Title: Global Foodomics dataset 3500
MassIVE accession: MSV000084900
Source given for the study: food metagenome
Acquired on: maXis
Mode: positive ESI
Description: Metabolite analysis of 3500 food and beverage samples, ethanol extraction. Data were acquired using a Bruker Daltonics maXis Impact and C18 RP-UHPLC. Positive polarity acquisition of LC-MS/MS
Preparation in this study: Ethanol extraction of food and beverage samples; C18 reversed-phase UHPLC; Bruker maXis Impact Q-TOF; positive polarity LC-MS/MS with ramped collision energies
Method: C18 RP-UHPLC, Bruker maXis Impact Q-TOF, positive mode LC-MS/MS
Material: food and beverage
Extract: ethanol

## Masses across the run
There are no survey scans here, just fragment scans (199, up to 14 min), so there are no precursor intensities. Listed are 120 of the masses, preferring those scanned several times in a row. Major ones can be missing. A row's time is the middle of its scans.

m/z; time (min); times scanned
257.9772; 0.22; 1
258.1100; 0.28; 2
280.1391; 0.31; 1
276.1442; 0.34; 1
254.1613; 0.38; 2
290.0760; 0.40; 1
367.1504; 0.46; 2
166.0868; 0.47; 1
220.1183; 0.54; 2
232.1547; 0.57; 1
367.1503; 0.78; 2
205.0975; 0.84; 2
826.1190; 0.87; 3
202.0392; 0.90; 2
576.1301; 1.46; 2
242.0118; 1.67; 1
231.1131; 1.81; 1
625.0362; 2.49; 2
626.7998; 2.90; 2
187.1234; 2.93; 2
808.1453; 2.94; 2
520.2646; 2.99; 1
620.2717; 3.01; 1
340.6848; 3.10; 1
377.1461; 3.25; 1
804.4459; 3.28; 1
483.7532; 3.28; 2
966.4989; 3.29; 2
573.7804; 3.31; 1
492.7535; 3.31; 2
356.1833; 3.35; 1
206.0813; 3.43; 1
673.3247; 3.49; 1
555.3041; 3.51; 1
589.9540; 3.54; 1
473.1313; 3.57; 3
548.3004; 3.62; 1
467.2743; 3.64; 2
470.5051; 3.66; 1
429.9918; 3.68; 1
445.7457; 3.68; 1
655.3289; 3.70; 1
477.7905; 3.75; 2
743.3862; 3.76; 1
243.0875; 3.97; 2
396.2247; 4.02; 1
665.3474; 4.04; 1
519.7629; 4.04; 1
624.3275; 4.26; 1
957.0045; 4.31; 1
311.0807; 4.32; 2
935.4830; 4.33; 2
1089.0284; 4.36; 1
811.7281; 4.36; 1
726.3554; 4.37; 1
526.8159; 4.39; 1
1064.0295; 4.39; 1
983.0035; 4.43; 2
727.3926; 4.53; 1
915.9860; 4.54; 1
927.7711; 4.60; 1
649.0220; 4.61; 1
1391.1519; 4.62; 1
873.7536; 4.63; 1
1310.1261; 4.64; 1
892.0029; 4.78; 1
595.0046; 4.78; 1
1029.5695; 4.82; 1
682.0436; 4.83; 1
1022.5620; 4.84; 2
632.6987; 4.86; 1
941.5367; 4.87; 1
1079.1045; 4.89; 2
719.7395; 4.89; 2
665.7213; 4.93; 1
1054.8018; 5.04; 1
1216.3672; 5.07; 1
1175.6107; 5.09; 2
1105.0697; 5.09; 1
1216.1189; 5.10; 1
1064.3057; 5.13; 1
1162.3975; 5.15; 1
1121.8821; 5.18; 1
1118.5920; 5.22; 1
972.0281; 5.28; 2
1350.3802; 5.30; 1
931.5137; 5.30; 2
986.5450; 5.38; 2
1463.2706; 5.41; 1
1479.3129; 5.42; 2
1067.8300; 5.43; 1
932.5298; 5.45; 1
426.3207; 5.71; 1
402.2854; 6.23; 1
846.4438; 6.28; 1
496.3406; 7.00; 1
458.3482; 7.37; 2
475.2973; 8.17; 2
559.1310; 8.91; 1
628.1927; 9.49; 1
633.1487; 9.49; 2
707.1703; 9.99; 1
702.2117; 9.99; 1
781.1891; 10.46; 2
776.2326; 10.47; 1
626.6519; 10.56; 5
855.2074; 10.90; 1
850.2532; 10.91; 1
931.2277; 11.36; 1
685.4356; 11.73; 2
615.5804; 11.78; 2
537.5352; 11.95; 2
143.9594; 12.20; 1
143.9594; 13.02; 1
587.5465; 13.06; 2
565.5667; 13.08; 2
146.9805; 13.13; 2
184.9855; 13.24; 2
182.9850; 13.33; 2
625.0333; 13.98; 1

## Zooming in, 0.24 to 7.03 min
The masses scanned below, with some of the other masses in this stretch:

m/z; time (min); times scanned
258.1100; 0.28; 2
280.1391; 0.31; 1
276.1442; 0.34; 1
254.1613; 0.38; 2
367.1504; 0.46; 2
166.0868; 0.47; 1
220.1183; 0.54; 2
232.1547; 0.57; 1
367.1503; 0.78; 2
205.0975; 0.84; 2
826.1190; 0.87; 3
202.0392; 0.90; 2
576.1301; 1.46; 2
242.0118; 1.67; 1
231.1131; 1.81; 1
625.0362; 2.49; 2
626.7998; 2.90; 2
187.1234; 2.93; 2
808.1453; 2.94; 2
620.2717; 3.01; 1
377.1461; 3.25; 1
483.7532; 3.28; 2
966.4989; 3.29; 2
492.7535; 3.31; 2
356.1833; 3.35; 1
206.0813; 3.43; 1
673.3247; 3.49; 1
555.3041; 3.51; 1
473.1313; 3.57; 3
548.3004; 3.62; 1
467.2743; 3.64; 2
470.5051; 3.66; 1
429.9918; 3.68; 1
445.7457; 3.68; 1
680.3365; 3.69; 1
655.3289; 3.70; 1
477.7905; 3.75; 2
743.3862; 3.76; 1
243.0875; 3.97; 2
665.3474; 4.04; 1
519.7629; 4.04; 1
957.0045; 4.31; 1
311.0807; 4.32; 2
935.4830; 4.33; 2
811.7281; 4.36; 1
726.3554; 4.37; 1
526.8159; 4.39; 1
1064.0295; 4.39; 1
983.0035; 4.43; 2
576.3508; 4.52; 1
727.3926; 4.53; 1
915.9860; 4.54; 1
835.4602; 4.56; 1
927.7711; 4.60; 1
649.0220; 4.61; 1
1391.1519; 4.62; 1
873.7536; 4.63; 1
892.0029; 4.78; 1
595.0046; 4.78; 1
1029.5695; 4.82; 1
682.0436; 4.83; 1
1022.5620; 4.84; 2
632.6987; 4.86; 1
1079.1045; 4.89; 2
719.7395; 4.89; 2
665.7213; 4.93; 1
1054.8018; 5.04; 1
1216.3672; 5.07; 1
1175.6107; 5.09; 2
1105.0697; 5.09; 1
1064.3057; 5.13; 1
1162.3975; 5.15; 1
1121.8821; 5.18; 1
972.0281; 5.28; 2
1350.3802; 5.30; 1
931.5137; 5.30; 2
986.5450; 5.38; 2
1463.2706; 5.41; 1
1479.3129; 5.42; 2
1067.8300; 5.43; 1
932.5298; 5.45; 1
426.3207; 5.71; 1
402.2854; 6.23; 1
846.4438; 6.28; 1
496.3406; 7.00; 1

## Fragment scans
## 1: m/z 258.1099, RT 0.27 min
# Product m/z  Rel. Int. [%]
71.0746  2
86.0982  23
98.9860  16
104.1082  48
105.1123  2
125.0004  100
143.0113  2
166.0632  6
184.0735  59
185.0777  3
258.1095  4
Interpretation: [M+H]+, C8H20NO6P, C[N+](C)(C)CCOP(=O)([O-])OCC(O)CO, Glycero-3-phosphocholine [level 2].
Peak assignments:
  104.1082 C5H14NO+ choline
  125.0004 C2H6O4P+ (loss of C6H15NO2)
  166.0632 C5H13NO3P+ (loss of C3H8O3)
  184.0735 C5H15NO4P+ phosphocholine head group
  258.1095 precursor

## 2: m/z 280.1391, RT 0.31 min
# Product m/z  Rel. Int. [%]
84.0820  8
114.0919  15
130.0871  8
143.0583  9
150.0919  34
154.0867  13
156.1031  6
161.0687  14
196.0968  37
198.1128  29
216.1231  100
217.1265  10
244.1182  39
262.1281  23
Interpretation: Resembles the [M+H]+ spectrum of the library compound (CC(C)(C)C(N)C(=O)OCC(=O)C(O)C(O)C(O)CO, m/z 294.1547); the precursor differs by -CH2. Ion C11H22NO7+, neutral C11H21NO7. The formula is firmer than the structure.
Peak assignments:
  84.0820 C5H10N+ (loss of C6H12O7)
  114.0919 C6H12NO+ (loss of C5H10O6)
  130.0871 C6H12NO2+ (loss of C5H10O5)
  150.0919 C9H12NO+
  154.0867 C8H12NO2+
  156.1031 C8H14NO2+ (loss of C3H8O5)
  196.0968 C10H14NO3+
  198.1128 C10H16NO3+
  216.1231 C10H18NO4+ (loss of CH2O2 + H2O)
  244.1182 C11H18NO5+ (loss of 2 H2O)
  262.1281 C11H20NO6+ (loss of H2O)

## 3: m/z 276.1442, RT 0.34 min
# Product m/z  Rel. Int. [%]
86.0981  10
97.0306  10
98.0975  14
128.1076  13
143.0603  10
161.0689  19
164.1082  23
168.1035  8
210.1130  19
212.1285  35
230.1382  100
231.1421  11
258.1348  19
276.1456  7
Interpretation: Ion formula C12H22NO6+; adduct and structure open. Confidence 1.00.
Peak assignments:
  98.0975 C6H12N+ (loss of C6H10O6)
  128.1076 C7H14NO+ (loss of C5H8O5)
  164.1082 C10H14NO+
  168.1035 C9H14NO2+ (loss of C3H8O4)
  210.1130 C11H16NO3+
  212.1285 C11H18NO3+ (loss of CH2O2 + H2O)
  230.1382 C11H20NO4+ (loss of CH2O2)
  258.1348 C12H20NO5+ (loss of H2O)
  276.1456 precursor

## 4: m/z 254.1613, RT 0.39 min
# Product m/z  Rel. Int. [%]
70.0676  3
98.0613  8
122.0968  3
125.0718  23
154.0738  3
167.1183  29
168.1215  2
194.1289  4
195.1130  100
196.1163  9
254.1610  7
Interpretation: Tentatively Verpacamide A, NC(N)=NCCCC1NC(=O)C2CCCN2C1=O or a related isomer (C11H19N5O2, [M+H]+). Confidence 0.68.
Peak assignments:
  98.0613 C5H8NO+ (loss of C6H12N4O)
  125.0718 C6H9N2O+ (loss of C5H11N3O)
  167.1183 C9H15N2O+ (loss of C2H5N3O)
  194.1289 C10H16N3O+ (loss of CH4N2O)
  195.1130 C10H15N2O2+ (loss of CH5N3)
  254.1610 precursor

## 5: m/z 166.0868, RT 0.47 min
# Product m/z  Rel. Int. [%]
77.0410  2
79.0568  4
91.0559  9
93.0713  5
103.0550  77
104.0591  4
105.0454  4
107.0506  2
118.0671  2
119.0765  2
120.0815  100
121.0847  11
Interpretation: Neutral formula C9H11NO2 ([M+H]+); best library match Phenylalanine, SMILES NC(Cc1ccccc1)C(=O)O.
Peak assignments:
  103.0550 C8H7+ (loss of CH5NO2)
  120.0815 C8H10N+ phenylalanine immonium

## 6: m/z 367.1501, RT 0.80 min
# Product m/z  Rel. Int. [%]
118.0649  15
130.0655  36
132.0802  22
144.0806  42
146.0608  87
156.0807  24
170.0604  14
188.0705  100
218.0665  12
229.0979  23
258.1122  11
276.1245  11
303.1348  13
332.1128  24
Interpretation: 1-beta-D-Glucopyranosyl-L-tryptophan, C17H22N2O7, [M+H]+, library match (level 2). SMILES NC(Cc1cn(C2OC(CO)C(O)C(O)C2O)c2ccccc12)C(=O)O.
Peak assignments:
  118.0649 C8H8N+
  130.0655 C9H8N+ indolylmethyl (quinolinium)
  144.0806 C10H10N+
  146.0608 C9H8NO+
  156.0807 C11H10N+
  170.0604 C11H8NO+ (loss of C6H15NO6)
  188.0705 C11H10NO2+ (loss of C6H13NO5)
  218.0665 C8H12NO6+ (loss of C9H11NO)
  229.0979 C13H13N2O2+ (loss of C4H10O5)
  258.1122 C15H16NO3+ (loss of C2H7NO4)
  276.1245 C15H18NO4+ (loss of C2H5NO3)
  303.1348 C16H19N2O4+ (loss of CH2O2 + H2O)
  332.1128 C17H18NO6+ (loss of H2O + NH3)

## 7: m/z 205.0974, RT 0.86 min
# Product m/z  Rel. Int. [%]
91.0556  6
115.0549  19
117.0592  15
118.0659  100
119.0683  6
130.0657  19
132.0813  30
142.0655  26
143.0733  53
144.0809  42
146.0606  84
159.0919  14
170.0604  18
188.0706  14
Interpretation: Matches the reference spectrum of Tryptophan. Formula C11H12N2O2, ion [M+H]+, structure NC(Cc1c[nH]c2ccccc12)C(=O)O.
Peak assignments:
  115.0549 C9H7+ (loss of C2H6N2O2)
  118.0659 C8H8N+ (loss of C3H5NO2)
  130.0657 C9H8N+ indolylmethyl (quinolinium)
  132.0813 C9H10N+ (loss of C2H3NO2)
  142.0655 C10H8N+ (loss of CH5NO2)
  143.0733 C10H9N+•
  144.0809 C10H10N+ (loss of CH3NO2)
  146.0606 C9H8NO+ (loss of C2H5NO)
  159.0919 C10H11N2+ tryptophan immonium
  170.0604 C11H8NO+ (loss of H2O + NH3)
  188.0706 C11H10NO2+ (loss of NH3)

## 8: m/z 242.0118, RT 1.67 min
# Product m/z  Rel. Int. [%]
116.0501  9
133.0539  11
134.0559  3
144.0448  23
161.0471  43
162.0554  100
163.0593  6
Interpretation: Likely formula C9H7NO5S ([M+H]+, ion C9H8NO5S+). Confidence 0.98.
Peak assignments:
  116.0501 C8H6N+ (loss of CH2O5S)
  144.0448 C9H6NO+ (loss of H2O4S)
  161.0471 C9H7NO2+•
  162.0554 C9H8NO2+ (loss of SO3)
Possible structures for C9H7NO5S [M+H]+ (probability):
  (2-oxo-1H-quinolin-8-yl) hydrogen sulfate, O=c1ccc2cccc(OS(=O)(=O)O)c2[nH]1 0.24
  (8-hydroxyquinolin-5-yl) hydrogen sulfate, O=S(=O)(O)Oc1ccc(O)c2ncccc12 0.10
  2,8-Quinolinediol 2-sulfate, O=S(=O)(O)Oc1ccc2cccc(O)c2n1 0.03
  none of these 0.63

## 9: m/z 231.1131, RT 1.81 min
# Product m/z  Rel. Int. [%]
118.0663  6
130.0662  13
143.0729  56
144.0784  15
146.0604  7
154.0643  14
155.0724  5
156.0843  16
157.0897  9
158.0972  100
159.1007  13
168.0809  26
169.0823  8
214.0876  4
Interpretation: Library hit: Tetrahydroharman-3-carboxylic acid; C13H14N2O2; [M+H]+; CC1NC(C(=O)O)Cc2c1[nH]c1ccccc21.
Peak assignments:
  118.0663 C8H8N+ (loss of C5H7NO2)
  130.0662 C9H8N+ indolylmethyl (quinolinium)
  143.0729 C10H9N+•
  146.0604 C9H8NO+ (loss of C4H7NO)
  158.0972 C11H12N+ (loss of C2H3NO2)
  168.0809 C12H10N+ (loss of CH5NO2)
  214.0876 C13H12NO2+ (loss of NH3)

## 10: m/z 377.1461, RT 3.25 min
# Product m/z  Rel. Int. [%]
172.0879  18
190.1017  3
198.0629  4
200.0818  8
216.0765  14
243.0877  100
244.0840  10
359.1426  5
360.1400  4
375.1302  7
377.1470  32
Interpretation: [M+H]+ of C17H20N4O6. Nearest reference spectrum Riboflavin, Cc1cc2nc3c(=O)[nH]c(=O)nc-3n(CC(O)C(O)C(O)CO)c2cc1C; the fit is partial, so an isomer is as likely.
Peak assignments:
  172.0879 C10H10N3+
  200.0818 C11H10N3O+ (loss of C6H11NO5)
  216.0765 C11H10N3O2+ (loss of C6H11NO4)
  377.1470 precursor

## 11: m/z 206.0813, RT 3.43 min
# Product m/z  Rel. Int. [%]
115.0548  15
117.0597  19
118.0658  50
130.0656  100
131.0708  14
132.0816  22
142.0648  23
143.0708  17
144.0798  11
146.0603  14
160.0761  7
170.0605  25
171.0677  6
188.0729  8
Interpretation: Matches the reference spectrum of Indolelactic acid. Formula C11H11NO3, ion [M+H]+, structure O=C(O)C(O)Cc1c[nH]c2ccccc12.
Peak assignments:
  115.0548 C9H7+ (loss of C2H5NO3)
  118.0658 C8H8N+ (loss of C3H4O3)
  130.0656 C9H8N+ indolylmethyl (quinolinium)
  132.0816 C9H10N+ (loss of C2H2O3)
  142.0648 C10H8N+ (loss of CH2O2 + H2O)
  146.0603 C9H8NO+ (loss of C2H4O2)
  160.0761 C10H10NO+ (loss of CH2O2)
  170.0605 C11H8NO+ (loss of 2 H2O)

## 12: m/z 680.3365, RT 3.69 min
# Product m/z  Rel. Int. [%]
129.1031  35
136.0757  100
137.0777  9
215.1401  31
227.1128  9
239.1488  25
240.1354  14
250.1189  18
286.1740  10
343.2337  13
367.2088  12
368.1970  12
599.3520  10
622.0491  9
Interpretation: Best formula C38H42FN7O4 as [M+H]+; not identified further.
Peak assignments:
  129.1031 C6H13N2O+
  136.0757 C8H10NO+
  215.1401 C10H19N2O3+
  239.1488 C9H17N7O+•
  250.1189 C12H16N3O3+
  368.1970 C21H26N3O3+
  599.3520 C38H43N6O+ (loss of FNO3)

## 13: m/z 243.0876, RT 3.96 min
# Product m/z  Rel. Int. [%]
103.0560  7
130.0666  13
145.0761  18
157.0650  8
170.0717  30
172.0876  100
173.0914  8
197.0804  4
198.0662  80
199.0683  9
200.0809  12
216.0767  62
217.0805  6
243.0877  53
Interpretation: C12H10N4O2, seen as [M+H]+. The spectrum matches lumichrome, Cc1cc2nc3[nH]c(=O)[nH]c(=O)c3nc2cc1C (MSI level 2).
Peak assignments:
  130.0666 C9H8N+ (loss of C3H3N3O2)
  145.0761 C9H9N2+ (loss of C3H2N2O2)
  170.0717 C10H8N3+ (loss of C2H3NO2)
  172.0876 C10H10N3+ (loss of C2HNO2)
  198.0662 C11H8N3O+ (loss of CH3NO)
  216.0767 C11H10N3O2+ (loss of HCN)
  243.0877 precursor

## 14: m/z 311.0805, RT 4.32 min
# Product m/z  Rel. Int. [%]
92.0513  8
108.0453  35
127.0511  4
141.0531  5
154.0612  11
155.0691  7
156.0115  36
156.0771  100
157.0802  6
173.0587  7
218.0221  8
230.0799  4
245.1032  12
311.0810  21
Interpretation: Ion formula C12H15N4O4S+; adduct and structure open. Confidence 1.00. Class: Benzene and substituted derivatives.
Peak assignments:
  108.0453 C6H6NO+
  127.0511 C5H7N2O2+ (loss of C7H8N2O2S)
  154.0612 C6H8N3O2+ (loss of C6H7NO2S)
  156.0115 C6H6NO2S+ (loss of C6H9N3O2)
  156.0771 C6H10N3O2+ (loss of C6H5NO2S)
  245.1032 C12H13N4O2+ (loss of H2O2S)
  311.0810 precursor

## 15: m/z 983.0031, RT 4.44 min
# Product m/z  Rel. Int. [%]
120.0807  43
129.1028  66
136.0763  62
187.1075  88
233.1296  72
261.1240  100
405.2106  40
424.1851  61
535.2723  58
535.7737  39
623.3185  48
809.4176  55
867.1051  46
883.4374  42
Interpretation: Fragments with one fitting formula: 136.0763 C8H10NO+, 129.1028 C6H13N2O+, 120.0807 C8H10N+.

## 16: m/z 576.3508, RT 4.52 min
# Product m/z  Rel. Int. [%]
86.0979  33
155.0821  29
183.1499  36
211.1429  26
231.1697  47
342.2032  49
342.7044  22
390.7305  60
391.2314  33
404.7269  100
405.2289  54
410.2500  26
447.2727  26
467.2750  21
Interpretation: Tentative composition C28H46N7O6+. This spectrum alone may not be enough to confirm it. Confidence 0.56.
Peak assignments:
  155.0821 C7H11N2O2+
  183.1499 C10H19N2O+
  211.1429 C9H17N5O+•
  391.2314 C15H31N6O6+ (loss of C13H15N)
  405.2289 C23H33O6+ (loss of C5H13N7)
  410.2500 C18H32N7O4+ (loss of C10H14O2)
  447.2727 C22H35N6O4+ (loss of C6H11NO2)
  467.2750 C22H37N5O6+•

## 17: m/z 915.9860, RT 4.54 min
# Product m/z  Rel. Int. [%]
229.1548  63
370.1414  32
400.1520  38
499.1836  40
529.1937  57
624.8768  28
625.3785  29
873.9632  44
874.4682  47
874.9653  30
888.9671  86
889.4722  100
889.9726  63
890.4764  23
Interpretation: Not annotated.

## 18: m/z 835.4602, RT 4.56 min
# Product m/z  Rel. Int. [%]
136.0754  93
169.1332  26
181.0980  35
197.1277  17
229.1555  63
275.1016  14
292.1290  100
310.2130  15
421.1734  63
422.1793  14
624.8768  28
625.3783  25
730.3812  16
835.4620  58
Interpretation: Tentative composition C39H63N8O12+. A better scan would help confirm this. Confidence 0.59.
Peak assignments:
  136.0754 C8H10NO+
  181.0980 C9H13N2O2+
  197.1277 C8H15N5O+•
  229.1555 C11H21N2O3+
  275.1016 C10H11N8O2+
  310.2130 C16H28N3O3+
  730.3812 C35H52N7O10+ (loss of C4H11NO2)
  835.4620 precursor

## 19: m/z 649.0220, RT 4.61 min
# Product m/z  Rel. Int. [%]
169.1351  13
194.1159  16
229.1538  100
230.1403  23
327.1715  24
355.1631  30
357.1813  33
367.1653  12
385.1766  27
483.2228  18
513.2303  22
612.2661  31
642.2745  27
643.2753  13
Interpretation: Fragments with one fitting formula: 169.1351 C9H17N2O+.

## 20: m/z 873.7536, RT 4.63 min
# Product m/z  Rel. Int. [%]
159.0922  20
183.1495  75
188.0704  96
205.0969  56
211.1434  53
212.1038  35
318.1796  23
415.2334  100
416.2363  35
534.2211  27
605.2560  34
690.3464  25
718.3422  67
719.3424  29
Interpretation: Fragments with one fitting formula: 159.0922 C10H11N2+.

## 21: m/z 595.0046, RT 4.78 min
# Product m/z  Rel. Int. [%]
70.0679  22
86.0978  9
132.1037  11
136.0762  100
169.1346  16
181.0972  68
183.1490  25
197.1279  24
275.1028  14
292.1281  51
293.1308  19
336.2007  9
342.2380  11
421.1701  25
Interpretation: Fragments with one fitting formula: 169.1346 C9H17N2O+, 136.0762 C8H10NO+.

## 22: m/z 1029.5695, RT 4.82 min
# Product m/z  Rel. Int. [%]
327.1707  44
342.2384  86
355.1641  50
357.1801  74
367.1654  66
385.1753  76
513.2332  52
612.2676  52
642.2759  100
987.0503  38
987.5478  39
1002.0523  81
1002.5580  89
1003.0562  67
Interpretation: Precursor loses HCN to 1002.5580.

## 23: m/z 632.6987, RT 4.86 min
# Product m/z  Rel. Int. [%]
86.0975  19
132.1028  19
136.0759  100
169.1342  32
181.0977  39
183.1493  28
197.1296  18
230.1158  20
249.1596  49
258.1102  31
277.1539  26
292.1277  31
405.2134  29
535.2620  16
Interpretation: Fragments with one fitting formula: 132.1028 C6H14NO2+, 86.0975 C5H12N+.

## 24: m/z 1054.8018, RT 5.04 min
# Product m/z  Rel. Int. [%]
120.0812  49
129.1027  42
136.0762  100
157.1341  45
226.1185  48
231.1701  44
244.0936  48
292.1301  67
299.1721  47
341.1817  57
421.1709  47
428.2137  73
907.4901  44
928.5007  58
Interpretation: Fragments with one fitting formula: 120.0812 C8H10N+.

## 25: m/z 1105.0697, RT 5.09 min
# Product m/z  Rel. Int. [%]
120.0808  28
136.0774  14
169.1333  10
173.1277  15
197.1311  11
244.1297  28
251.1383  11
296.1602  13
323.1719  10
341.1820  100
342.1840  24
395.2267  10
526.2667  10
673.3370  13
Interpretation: Fragments with one fitting formula: 120.0808 C8H10N+.

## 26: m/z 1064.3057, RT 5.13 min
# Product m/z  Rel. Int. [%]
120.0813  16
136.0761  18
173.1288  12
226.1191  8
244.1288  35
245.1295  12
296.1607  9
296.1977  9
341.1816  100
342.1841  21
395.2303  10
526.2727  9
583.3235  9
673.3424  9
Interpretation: Fragments with one fitting formula: 120.0813 C8H10N+.

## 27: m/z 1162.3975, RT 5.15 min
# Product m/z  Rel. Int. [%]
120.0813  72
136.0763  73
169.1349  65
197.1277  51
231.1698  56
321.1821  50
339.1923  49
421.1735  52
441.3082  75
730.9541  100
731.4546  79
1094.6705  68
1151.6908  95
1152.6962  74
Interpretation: Fragments with one fitting formula: 169.1349 C9H17N2O+, 136.0763 C8H10NO+, 120.0813 C8H10N+.

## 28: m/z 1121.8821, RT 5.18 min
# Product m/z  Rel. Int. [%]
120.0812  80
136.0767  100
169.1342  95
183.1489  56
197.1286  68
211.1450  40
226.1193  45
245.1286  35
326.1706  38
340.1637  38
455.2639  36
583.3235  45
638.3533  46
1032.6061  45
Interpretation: Fragments with one fitting formula: 136.0767 C8H10NO+, 120.0812 C8H10N+.

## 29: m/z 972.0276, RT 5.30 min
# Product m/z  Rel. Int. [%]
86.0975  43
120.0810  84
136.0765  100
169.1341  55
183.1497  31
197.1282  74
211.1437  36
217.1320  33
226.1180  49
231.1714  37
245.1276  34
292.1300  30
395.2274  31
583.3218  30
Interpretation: Fragments with one fitting formula: 136.0765 C8H10NO+, 120.0810 C8H10N+, 86.0975 C5H12N+.

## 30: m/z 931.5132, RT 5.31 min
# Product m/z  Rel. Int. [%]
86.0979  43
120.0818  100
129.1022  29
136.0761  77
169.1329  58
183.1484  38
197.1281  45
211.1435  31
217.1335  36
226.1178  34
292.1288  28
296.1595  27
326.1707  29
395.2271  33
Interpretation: Fragments with one fitting formula: 120.0818 C8H10N+.

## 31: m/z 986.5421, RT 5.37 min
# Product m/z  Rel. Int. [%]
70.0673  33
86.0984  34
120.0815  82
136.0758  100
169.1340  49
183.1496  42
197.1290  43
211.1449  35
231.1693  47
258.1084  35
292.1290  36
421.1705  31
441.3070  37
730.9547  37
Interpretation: Fragments with one fitting formula: 120.0815 C8H10N+.

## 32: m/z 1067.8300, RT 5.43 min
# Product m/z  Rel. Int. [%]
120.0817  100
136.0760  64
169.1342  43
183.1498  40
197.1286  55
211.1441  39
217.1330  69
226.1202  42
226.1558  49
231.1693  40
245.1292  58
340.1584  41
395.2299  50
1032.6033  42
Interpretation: Fragments with one fitting formula: 120.0817 C8H10N+.

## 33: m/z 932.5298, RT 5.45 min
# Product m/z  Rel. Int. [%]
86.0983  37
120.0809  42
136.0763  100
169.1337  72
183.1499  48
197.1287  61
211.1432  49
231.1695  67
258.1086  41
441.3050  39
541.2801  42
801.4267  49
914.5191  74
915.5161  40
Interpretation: Precursor loses H2O to 914.5191. Fragments with one fitting formula: 136.0763 C8H10NO+, 120.0809 C8H10N+.

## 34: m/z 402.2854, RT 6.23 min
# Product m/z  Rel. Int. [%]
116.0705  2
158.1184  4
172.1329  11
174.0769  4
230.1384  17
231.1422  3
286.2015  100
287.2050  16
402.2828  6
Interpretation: Tentatively butyl 3-[bis(3-butoxy-3-oxopropyl)amino]propanoate, CCCCOC(=O)CCN(CCC(=O)OCCCC)CCC(=O)OCCCC (C21H39NO6, [M+H]+). Confidence 0.54.
Peak assignments:
  172.1329 C9H18NO2+
  174.0769 C7H12NO4+
  230.1384 C11H20NO4+ (loss of C10H20O2)
  286.2015 C15H28NO4+ (loss of C6H12O2)
  402.2828 precursor
Possible structures for C21H39NO6 [M+H]+ (probability):
  butyl 3-[bis(3-butoxy-3-oxopropyl)amino]propanoate, CCCCOC(=O)CCN(CCC(=O)OCCCC)CCC(=O)OCCCC 0.54
  CC(C)COC(=O)CCN(CCC(=O)OCC(C)C)CCC(=O)OCC(C)C 0.09
  none of these 0.37

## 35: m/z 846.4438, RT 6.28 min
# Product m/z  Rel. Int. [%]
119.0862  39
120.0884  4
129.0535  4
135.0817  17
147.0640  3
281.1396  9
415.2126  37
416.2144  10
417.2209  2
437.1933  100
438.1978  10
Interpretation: Fragments with one fitting formula: 135.0817 C9H11O+, 119.0862 C9H11+.

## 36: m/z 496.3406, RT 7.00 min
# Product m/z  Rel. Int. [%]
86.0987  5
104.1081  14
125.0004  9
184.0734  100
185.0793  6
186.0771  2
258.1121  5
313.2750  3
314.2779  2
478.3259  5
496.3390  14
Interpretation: [M+H]+ of LPC 16:0, C24H50NO7P (rule-based lipid annotation). Branching and the place of the chain on the backbone are not determined.
Peak assignments:
  104.1081 C5H14NO+
  125.0004 C2H6O4P+
  184.0734 C5H15NO4P+
  496.3390 precursor

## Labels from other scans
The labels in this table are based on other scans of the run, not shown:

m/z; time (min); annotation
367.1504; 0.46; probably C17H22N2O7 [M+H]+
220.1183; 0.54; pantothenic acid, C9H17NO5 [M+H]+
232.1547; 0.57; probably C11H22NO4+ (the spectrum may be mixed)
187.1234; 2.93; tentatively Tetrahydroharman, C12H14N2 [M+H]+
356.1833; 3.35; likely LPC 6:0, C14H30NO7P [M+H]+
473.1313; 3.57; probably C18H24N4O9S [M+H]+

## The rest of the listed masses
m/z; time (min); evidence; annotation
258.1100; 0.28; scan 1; putatively Glycero-3-phosphocholine, C8H20NO6P [M+H]+
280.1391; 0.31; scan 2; probably C11H21NO7 [M+H]+
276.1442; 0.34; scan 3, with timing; C12H22NO6+, though it may just be [M+Na]+ of the molecule that gives 254.1613 (tentatively Verpacamide A or an isomer)
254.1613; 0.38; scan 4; tentatively Verpacamide A or an isomer, C11H19N5O2 [M+H]+
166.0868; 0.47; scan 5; putatively Phenylalanine, C9H11NO2 [M+H]+
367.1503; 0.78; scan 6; putatively 1-beta-D-Glucopyranosyl-L-tryptophan, C17H22N2O7 [M+H]+
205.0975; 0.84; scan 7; putatively Tryptophan, C11H12N2O2 [M+H]+
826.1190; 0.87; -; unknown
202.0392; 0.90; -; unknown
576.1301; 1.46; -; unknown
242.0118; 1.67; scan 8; probably C9H7NO5S [M+H]+
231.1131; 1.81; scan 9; putatively Tetrahydroharman-3-carboxylic acid, C13H14N2O2 [M+H]+
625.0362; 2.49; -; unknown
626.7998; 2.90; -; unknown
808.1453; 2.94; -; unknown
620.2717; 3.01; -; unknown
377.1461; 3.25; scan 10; tentatively Riboflavin or an isomer, C17H20N4O6 [M+H]+
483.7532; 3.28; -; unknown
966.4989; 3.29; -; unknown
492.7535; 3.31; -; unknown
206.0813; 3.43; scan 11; putatively Indolelactic acid, C11H11NO3 [M+H]+
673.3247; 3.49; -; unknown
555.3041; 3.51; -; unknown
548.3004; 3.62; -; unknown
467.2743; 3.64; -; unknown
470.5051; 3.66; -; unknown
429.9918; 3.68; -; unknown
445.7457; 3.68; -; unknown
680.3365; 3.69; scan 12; probably C38H42FN7O4 [M+H]+
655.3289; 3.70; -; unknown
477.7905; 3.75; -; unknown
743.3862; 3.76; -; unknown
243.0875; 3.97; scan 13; putatively lumichrome, C12H10N4O2 [M+H]+
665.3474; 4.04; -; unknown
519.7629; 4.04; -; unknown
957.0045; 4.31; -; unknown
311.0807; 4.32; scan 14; C12H15N4O4S+
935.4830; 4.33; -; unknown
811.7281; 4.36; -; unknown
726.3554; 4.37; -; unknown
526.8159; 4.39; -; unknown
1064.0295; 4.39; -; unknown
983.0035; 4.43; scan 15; unknown
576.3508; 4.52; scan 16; tentatively C28H46N7O6+
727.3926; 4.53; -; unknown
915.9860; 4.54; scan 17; unknown
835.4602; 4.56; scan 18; tentatively C39H63N8O12+
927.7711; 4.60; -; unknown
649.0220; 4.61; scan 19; unknown
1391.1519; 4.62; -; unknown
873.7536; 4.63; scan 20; unknown
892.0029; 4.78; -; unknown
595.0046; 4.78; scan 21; unknown
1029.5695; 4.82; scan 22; unknown
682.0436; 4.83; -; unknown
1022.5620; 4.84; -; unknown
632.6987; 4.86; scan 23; unknown
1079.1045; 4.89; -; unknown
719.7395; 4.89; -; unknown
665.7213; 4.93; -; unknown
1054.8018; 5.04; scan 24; unknown
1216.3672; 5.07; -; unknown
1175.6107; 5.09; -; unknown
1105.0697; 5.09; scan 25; unknown
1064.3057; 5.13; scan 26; unknown
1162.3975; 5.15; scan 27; unknown
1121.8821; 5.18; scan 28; unknown
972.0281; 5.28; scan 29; unknown
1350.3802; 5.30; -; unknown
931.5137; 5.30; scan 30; unknown
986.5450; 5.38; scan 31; unknown
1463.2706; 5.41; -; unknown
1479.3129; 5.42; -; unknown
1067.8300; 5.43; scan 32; unknown
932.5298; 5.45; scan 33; unknown
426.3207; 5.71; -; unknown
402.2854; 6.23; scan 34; tentatively butyl 3-[bis(3-butoxy-3-oxopropyl)amino]propanoate, C21H39NO6 [M+H]+, usually a lab contaminant
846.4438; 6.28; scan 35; unknown
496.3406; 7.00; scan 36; LPC 16:0, C24H50NO7P [M+H]+